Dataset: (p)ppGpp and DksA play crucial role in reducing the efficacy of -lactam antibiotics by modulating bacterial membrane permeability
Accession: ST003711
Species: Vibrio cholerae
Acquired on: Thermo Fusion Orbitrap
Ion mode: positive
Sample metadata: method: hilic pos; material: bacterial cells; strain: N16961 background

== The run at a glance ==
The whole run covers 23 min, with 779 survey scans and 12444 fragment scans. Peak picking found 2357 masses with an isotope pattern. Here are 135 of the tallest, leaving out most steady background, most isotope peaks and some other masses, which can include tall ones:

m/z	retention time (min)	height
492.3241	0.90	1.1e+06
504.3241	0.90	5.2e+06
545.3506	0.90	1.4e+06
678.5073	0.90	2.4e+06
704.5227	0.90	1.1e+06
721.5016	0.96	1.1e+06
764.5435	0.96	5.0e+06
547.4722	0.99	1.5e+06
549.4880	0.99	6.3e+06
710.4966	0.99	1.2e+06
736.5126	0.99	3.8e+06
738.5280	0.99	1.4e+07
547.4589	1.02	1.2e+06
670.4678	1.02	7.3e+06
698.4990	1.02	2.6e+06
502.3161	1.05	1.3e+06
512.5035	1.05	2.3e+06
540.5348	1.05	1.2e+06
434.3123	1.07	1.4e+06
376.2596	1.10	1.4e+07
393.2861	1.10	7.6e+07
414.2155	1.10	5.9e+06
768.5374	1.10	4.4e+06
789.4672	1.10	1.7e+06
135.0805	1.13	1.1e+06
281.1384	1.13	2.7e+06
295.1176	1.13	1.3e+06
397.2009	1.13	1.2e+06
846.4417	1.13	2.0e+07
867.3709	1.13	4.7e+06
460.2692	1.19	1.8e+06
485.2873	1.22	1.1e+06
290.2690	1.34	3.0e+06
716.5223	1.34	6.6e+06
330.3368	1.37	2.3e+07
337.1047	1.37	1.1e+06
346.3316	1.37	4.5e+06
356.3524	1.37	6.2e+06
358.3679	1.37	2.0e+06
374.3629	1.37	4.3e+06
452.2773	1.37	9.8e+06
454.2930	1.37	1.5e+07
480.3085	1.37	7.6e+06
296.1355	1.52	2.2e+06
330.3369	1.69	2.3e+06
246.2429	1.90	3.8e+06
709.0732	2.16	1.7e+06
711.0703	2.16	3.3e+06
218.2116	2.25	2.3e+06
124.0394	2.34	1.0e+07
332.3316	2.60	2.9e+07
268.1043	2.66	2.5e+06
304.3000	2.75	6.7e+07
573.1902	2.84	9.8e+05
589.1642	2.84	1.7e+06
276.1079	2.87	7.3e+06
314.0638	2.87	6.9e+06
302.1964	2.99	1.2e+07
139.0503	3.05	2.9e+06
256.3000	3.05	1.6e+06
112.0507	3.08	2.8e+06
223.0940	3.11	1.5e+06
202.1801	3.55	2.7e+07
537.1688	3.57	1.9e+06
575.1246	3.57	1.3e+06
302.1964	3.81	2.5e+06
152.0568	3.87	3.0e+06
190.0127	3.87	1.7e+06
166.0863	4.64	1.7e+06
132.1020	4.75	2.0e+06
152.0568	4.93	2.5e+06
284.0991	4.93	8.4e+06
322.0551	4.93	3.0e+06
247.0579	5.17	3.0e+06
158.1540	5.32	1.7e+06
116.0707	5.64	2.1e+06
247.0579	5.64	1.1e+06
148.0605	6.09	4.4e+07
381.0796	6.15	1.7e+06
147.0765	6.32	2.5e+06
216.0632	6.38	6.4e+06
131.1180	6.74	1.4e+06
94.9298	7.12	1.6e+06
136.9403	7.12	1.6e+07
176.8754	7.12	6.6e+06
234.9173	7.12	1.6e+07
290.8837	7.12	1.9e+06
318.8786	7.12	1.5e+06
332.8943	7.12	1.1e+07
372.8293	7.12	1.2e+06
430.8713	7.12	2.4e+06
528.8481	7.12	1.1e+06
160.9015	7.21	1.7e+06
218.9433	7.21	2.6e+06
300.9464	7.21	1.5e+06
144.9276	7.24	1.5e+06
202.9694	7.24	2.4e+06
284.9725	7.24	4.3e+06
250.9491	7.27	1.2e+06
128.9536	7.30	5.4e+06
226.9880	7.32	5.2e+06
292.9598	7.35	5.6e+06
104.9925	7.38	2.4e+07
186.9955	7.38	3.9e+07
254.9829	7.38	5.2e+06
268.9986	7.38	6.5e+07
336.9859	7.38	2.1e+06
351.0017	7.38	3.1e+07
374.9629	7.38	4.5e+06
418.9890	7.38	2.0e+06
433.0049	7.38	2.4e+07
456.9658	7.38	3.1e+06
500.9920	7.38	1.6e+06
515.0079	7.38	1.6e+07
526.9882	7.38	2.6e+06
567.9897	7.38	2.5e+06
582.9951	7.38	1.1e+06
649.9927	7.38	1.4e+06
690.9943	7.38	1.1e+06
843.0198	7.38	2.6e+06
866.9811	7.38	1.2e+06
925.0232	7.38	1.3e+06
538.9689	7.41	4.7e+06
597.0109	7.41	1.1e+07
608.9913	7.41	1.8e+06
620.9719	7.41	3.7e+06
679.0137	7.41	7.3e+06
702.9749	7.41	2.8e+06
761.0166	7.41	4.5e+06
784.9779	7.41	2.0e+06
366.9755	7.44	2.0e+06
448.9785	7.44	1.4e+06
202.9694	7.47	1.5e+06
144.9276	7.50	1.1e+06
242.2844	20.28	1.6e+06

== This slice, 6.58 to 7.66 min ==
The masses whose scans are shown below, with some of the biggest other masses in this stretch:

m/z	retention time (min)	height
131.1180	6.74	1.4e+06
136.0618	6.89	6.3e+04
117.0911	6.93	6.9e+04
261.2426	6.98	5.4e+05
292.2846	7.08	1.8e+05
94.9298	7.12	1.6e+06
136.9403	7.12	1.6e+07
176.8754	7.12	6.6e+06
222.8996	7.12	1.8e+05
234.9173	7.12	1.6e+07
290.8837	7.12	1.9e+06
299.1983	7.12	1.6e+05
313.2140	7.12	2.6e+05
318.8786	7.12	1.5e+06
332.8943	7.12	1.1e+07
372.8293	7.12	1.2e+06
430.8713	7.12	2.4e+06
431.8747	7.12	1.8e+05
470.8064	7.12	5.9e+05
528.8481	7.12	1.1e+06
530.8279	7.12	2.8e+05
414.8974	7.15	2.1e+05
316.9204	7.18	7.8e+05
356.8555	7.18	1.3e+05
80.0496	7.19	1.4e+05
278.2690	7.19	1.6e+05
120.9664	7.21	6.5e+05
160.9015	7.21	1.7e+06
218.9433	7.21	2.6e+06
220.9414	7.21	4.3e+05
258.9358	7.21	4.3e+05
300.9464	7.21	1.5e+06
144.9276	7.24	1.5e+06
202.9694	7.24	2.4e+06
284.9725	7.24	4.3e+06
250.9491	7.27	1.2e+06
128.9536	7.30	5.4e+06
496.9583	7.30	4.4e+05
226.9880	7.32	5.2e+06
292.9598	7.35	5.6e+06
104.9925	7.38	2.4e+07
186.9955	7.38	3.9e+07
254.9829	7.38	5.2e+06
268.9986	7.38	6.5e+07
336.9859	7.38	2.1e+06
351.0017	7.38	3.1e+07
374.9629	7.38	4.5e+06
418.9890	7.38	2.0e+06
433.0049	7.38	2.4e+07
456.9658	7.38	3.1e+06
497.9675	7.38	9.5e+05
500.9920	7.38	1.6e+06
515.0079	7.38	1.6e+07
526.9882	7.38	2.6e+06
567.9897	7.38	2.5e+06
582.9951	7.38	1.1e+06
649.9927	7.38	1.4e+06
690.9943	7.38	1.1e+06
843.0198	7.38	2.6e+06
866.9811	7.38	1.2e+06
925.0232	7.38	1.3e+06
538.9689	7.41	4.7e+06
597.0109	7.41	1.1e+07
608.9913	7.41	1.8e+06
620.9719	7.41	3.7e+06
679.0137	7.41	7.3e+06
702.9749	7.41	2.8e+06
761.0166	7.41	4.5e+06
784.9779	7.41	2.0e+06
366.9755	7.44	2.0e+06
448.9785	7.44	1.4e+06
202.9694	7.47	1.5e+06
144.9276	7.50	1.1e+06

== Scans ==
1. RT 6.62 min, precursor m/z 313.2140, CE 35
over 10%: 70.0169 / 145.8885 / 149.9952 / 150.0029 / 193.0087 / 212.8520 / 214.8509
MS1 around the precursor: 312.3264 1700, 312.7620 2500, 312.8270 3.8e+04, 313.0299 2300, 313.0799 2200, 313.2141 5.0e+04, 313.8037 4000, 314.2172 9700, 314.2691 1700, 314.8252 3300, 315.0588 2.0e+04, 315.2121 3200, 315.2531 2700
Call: Ion formula C16H34KO3+; adduct and structure open. Another ion of the same compound would help confirm this. Much of the strong signal is not assigned to this ion. The spectrum may be mixed.

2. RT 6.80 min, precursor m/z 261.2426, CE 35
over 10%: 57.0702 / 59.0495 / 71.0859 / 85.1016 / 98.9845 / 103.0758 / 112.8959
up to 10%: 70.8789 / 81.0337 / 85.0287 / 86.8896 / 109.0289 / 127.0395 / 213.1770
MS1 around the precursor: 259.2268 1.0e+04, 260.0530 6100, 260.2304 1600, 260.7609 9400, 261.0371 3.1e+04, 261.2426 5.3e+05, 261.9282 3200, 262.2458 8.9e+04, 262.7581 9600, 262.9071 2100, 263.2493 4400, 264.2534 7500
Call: Tentatively 1-[2-(2-methoxyethoxy)ethoxy]decane, CCCCCCCCCCOCCOCCOC or a related isomer (C15H32O3, [M+H]+). Class: Organooxygen compounds.
Peak assignments: 57.0702: C4H9+; 59.0495: C3H7O+; 71.0859: C5H11+; 85.1016: C6H13+; 103.0758: C5H11O2+

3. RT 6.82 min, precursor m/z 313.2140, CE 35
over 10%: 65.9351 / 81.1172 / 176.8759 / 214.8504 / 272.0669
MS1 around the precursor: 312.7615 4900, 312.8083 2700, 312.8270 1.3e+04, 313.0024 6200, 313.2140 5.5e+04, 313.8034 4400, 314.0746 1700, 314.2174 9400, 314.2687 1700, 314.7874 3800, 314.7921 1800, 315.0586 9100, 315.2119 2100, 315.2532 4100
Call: Ion formula C16H34KO3+; adduct and structure open. Another ion of the same compound would help confirm this. Much of the strong signal is not assigned to this ion.

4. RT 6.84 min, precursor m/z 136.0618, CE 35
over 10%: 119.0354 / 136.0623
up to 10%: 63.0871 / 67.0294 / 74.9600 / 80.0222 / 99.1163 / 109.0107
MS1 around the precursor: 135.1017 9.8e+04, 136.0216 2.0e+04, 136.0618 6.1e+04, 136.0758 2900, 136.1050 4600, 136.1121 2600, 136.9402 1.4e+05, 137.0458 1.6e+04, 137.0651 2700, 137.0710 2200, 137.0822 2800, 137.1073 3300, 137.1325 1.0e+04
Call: Ion formula C5H6N5+; adduct and structure open.

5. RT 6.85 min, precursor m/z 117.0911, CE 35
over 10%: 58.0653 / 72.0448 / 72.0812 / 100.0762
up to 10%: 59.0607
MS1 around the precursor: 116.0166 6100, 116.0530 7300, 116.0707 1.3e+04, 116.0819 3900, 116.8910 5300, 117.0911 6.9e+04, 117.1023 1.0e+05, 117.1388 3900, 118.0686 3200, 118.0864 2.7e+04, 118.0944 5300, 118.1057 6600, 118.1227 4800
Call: Ion C6H13O2+, likely [M+H]+ of C6H12O2; structure open. Much of the strong signal is not assigned to this ion. The spectrum may be mixed.

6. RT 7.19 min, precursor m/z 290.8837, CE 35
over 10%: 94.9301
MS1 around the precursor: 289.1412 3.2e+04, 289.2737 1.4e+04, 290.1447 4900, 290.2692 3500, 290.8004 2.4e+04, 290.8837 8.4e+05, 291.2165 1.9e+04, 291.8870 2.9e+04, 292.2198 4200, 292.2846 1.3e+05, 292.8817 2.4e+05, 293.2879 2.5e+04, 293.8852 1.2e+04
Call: Likely inorganic or metal-containing ion.

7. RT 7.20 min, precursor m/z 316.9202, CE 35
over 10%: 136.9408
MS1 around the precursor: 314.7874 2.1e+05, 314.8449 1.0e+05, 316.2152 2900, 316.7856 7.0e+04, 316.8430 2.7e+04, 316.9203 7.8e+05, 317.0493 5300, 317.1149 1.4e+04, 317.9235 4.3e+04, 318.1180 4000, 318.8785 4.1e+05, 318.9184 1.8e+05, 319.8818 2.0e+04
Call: Likely inorganic or metal-containing ion.

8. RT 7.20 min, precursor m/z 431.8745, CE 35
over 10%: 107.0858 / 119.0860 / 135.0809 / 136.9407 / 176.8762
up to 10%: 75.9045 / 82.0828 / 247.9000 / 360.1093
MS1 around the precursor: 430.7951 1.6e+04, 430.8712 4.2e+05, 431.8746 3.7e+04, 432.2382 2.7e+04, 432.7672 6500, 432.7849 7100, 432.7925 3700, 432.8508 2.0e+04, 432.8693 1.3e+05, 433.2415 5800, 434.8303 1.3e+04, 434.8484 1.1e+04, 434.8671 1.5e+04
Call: Likely inorganic or metal-containing ion. A better scan would help confirm this.

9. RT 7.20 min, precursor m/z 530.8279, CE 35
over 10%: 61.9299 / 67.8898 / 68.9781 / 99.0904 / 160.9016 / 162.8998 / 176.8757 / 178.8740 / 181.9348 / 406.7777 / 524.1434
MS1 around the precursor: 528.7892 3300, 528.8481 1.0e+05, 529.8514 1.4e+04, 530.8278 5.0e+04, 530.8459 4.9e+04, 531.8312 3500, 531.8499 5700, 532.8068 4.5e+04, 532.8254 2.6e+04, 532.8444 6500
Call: Likely inorganic or metal-containing ion.

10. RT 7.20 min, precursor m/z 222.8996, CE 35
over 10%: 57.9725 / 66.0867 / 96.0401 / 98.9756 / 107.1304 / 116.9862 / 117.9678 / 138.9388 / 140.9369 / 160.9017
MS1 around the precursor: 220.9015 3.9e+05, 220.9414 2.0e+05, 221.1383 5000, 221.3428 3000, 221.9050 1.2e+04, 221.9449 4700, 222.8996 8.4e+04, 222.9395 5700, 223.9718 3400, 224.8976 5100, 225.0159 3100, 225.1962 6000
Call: Likely inorganic or metal-containing ion.

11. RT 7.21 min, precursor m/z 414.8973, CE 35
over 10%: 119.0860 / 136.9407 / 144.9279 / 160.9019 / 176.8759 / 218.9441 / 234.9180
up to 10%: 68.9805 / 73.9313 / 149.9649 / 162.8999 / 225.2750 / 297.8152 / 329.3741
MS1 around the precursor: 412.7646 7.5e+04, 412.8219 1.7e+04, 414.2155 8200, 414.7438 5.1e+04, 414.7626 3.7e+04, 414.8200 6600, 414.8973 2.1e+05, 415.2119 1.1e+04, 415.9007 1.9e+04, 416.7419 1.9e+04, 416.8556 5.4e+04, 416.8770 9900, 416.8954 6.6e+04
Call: Likely inorganic or metal-containing ion. A better scan would help confirm this.

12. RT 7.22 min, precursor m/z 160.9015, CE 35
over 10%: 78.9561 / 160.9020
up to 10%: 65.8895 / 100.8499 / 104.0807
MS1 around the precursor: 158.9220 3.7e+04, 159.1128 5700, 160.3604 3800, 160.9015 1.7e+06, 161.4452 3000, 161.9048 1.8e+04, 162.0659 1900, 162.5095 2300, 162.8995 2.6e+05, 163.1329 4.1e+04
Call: Likely inorganic or metal-containing ion.

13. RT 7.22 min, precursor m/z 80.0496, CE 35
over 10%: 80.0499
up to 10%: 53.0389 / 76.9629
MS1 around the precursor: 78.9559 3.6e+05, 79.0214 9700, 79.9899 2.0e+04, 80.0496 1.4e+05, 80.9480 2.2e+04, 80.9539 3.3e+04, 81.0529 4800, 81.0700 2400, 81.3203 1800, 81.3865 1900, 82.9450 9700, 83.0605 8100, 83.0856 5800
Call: Ion formula C5H6N+; adduct and structure open.
Peak assignments: 53.0389: C4H5+; 80.0499: C5H6N+ precursor

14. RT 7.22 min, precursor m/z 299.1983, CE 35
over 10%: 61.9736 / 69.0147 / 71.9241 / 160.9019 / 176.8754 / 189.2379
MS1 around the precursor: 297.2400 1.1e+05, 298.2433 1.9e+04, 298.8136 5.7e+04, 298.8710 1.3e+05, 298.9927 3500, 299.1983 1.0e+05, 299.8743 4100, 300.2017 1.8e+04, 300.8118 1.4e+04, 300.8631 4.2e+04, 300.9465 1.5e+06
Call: Ion formula probably C15H32KO3+. Another ion of the same compound would help confirm this. Much of the strong signal is not assigned to this ion. The spectrum may be mixed.

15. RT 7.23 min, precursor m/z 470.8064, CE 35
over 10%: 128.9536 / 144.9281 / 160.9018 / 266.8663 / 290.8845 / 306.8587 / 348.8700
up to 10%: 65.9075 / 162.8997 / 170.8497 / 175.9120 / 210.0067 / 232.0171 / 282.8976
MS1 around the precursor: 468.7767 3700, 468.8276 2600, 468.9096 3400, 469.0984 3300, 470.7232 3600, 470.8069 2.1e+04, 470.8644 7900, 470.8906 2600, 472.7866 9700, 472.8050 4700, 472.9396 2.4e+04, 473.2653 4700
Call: Likely inorganic or metal-containing ion.

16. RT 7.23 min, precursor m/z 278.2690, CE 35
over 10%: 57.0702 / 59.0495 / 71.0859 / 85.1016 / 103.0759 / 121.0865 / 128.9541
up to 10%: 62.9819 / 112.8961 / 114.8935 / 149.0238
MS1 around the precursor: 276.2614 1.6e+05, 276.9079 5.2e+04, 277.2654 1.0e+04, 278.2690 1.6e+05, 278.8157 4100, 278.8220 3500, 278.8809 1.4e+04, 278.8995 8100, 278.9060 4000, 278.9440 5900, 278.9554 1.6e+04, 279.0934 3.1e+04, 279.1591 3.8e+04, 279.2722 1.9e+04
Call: Tentatively 1-[2-(2-methoxyethoxy)ethoxy]decane, CCCCCCCCCCOCCOCCOC or a related isomer (C15H32O3, [M+NH4]+). Class: Organooxygen compounds.
Peak assignments: 57.0702: C4H9+; 59.0495: C3H7O+; 71.0859: C5H11+; 85.1016: C6H13+; 103.0759: C5H11O2+; 121.0865: C5H13O3+

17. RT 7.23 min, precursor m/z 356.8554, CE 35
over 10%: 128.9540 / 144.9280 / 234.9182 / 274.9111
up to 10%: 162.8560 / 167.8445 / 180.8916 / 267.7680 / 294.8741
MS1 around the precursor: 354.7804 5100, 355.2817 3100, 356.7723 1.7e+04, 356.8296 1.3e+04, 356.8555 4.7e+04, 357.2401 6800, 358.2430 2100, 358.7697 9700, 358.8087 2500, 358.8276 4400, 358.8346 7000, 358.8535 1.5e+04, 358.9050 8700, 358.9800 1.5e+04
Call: Likely inorganic or metal-containing ion.

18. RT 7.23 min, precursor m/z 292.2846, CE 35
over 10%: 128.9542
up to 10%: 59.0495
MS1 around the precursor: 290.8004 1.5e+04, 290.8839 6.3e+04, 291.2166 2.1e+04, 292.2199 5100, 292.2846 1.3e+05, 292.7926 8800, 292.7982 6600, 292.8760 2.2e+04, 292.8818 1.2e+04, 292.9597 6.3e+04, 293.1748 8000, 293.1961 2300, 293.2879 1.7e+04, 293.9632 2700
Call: Ion formula C16H38NO3+; adduct and structure open. A better scan would help confirm this. Much of the strong signal is not assigned to this ion.

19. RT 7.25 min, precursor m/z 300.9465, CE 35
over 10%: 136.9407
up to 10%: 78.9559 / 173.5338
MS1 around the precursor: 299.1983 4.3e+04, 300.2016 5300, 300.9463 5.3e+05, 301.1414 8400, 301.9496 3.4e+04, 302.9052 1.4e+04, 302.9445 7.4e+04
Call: Probably not a sample metabolite as such: salt cluster ion, C6H9O6Na2K2+.

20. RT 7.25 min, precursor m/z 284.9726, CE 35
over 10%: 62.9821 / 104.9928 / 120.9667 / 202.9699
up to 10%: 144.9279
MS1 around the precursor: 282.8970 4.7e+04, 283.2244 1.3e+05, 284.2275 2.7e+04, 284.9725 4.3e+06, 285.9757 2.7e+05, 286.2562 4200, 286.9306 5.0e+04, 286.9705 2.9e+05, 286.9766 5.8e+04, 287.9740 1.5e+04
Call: Likely inorganic or metal-containing ion.

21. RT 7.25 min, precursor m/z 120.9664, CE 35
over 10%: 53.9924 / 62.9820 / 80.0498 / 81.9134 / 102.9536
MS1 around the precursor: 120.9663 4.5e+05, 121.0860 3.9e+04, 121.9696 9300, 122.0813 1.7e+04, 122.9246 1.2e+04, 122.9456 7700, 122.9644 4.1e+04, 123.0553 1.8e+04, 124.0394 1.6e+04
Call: Likely inorganic or metal-containing ion.

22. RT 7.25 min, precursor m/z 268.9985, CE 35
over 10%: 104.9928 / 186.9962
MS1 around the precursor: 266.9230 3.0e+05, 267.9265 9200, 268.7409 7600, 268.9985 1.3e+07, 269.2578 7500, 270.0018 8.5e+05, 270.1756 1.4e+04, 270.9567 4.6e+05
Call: Probably not a sample metabolite as such: salt cluster ion, C6H9O6Na4+.

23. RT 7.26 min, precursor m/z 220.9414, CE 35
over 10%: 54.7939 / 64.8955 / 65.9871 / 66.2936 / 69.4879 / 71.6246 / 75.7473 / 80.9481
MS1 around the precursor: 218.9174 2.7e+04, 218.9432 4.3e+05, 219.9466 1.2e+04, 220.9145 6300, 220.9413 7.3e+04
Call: Likely inorganic or metal-containing ion. A better scan would help confirm this.

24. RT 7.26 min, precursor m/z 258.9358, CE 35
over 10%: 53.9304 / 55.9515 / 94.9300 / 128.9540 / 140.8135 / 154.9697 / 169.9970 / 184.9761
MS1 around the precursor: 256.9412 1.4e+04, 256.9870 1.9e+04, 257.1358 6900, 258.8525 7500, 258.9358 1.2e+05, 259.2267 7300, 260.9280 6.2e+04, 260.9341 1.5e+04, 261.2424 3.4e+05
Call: Likely inorganic or metal-containing ion.

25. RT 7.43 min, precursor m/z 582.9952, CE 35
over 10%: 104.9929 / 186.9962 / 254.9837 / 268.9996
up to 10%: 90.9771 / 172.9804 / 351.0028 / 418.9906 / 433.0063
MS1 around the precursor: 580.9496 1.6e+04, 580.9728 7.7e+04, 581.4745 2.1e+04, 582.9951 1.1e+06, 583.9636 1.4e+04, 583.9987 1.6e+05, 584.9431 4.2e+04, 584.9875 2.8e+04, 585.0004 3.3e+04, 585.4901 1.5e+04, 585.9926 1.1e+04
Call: Tentative formulas, best first: C20H11N2O19+ 0.09.

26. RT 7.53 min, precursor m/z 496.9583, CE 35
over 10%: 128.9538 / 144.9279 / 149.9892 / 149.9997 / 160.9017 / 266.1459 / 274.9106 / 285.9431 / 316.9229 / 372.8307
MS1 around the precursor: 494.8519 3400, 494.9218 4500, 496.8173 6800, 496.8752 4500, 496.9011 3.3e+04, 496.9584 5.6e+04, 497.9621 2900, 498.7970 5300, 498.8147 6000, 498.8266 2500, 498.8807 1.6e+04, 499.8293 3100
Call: Likely inorganic or metal-containing ion.

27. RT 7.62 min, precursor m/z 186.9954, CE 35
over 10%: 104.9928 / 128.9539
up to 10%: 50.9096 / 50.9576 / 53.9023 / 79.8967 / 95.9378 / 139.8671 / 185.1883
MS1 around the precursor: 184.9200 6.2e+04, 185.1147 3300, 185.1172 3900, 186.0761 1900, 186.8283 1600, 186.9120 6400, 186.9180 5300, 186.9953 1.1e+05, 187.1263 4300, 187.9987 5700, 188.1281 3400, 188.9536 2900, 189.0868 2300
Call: Likely inorganic or metal-containing ion.

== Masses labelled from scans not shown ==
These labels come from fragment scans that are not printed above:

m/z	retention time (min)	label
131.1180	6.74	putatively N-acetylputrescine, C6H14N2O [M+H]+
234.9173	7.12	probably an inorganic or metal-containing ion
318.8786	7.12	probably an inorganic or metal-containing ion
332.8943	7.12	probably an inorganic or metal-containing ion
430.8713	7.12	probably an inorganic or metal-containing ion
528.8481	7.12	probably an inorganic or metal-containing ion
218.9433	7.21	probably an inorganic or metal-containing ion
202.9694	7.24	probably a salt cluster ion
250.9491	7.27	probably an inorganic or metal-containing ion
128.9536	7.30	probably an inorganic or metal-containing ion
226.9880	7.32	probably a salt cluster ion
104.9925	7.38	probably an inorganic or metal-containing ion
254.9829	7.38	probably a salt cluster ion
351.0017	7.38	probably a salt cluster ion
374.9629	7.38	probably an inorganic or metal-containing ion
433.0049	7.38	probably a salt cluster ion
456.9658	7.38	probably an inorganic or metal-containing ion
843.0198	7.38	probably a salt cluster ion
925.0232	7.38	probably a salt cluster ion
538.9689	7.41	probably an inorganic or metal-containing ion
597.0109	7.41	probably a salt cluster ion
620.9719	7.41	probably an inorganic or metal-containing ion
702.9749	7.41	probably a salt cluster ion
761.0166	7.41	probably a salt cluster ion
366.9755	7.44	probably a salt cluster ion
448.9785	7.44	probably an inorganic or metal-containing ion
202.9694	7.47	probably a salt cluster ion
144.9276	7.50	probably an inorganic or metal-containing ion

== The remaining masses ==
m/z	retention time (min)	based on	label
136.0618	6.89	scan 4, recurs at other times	probably C5H6N5+ (perhaps background, or a peak's tail)
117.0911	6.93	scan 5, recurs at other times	probably C6H12O2 [M+H]+ (the spectrum may be mixed) (perhaps background, or a peak's tail)
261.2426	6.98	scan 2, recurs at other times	tentatively 1-[2-(2-methoxyethoxy)ethoxy]decane or an isomer, C15H32O3 [M+H]+, usually a lab contaminant (perhaps background, or a peak's tail)
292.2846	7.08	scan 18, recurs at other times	probably C16H38NO3+ (the spectrum may be mixed) (perhaps background, or a peak's tail)
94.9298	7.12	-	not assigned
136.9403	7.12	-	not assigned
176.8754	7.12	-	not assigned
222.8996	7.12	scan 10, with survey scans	probably an isotope peak of 220.9016
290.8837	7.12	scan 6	probably an inorganic or metal-containing ion
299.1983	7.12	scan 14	tentatively C15H32KO3+ (the spectrum may be mixed)
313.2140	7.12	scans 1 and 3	probably C16H34KO3+ (the spectrum may be mixed)
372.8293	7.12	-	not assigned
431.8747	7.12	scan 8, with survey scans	probably an isotope peak of 430.8713
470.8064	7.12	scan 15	probably an inorganic or metal-containing ion
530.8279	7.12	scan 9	probably an inorganic or metal-containing ion
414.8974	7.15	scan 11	probably an inorganic or metal-containing ion
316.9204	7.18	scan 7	probably an inorganic or metal-containing ion
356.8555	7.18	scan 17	probably an inorganic or metal-containing ion
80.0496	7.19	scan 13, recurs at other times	C5H6N+ (perhaps background, or a peak's tail)
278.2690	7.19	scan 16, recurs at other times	tentatively 1-[2-(2-methoxyethoxy)ethoxy]decane or an isomer, C15H32O3 [M+NH4]+, usually a lab contaminant (perhaps background, or a peak's tail)
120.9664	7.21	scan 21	probably an inorganic or metal-containing ion
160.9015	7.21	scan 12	probably an inorganic or metal-containing ion
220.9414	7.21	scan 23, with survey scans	probably an isotope peak of 218.9433
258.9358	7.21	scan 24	probably an inorganic or metal-containing ion
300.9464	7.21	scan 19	probably a salt cluster ion
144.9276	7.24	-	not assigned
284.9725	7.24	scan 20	probably an inorganic or metal-containing ion
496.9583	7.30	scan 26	probably an inorganic or metal-containing ion
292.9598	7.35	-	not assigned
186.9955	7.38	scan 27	probably an inorganic or metal-containing ion
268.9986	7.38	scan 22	probably a salt cluster ion
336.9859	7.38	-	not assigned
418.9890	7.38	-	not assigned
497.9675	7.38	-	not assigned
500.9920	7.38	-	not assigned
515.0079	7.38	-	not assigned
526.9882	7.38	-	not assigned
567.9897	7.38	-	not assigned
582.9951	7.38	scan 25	not assigned
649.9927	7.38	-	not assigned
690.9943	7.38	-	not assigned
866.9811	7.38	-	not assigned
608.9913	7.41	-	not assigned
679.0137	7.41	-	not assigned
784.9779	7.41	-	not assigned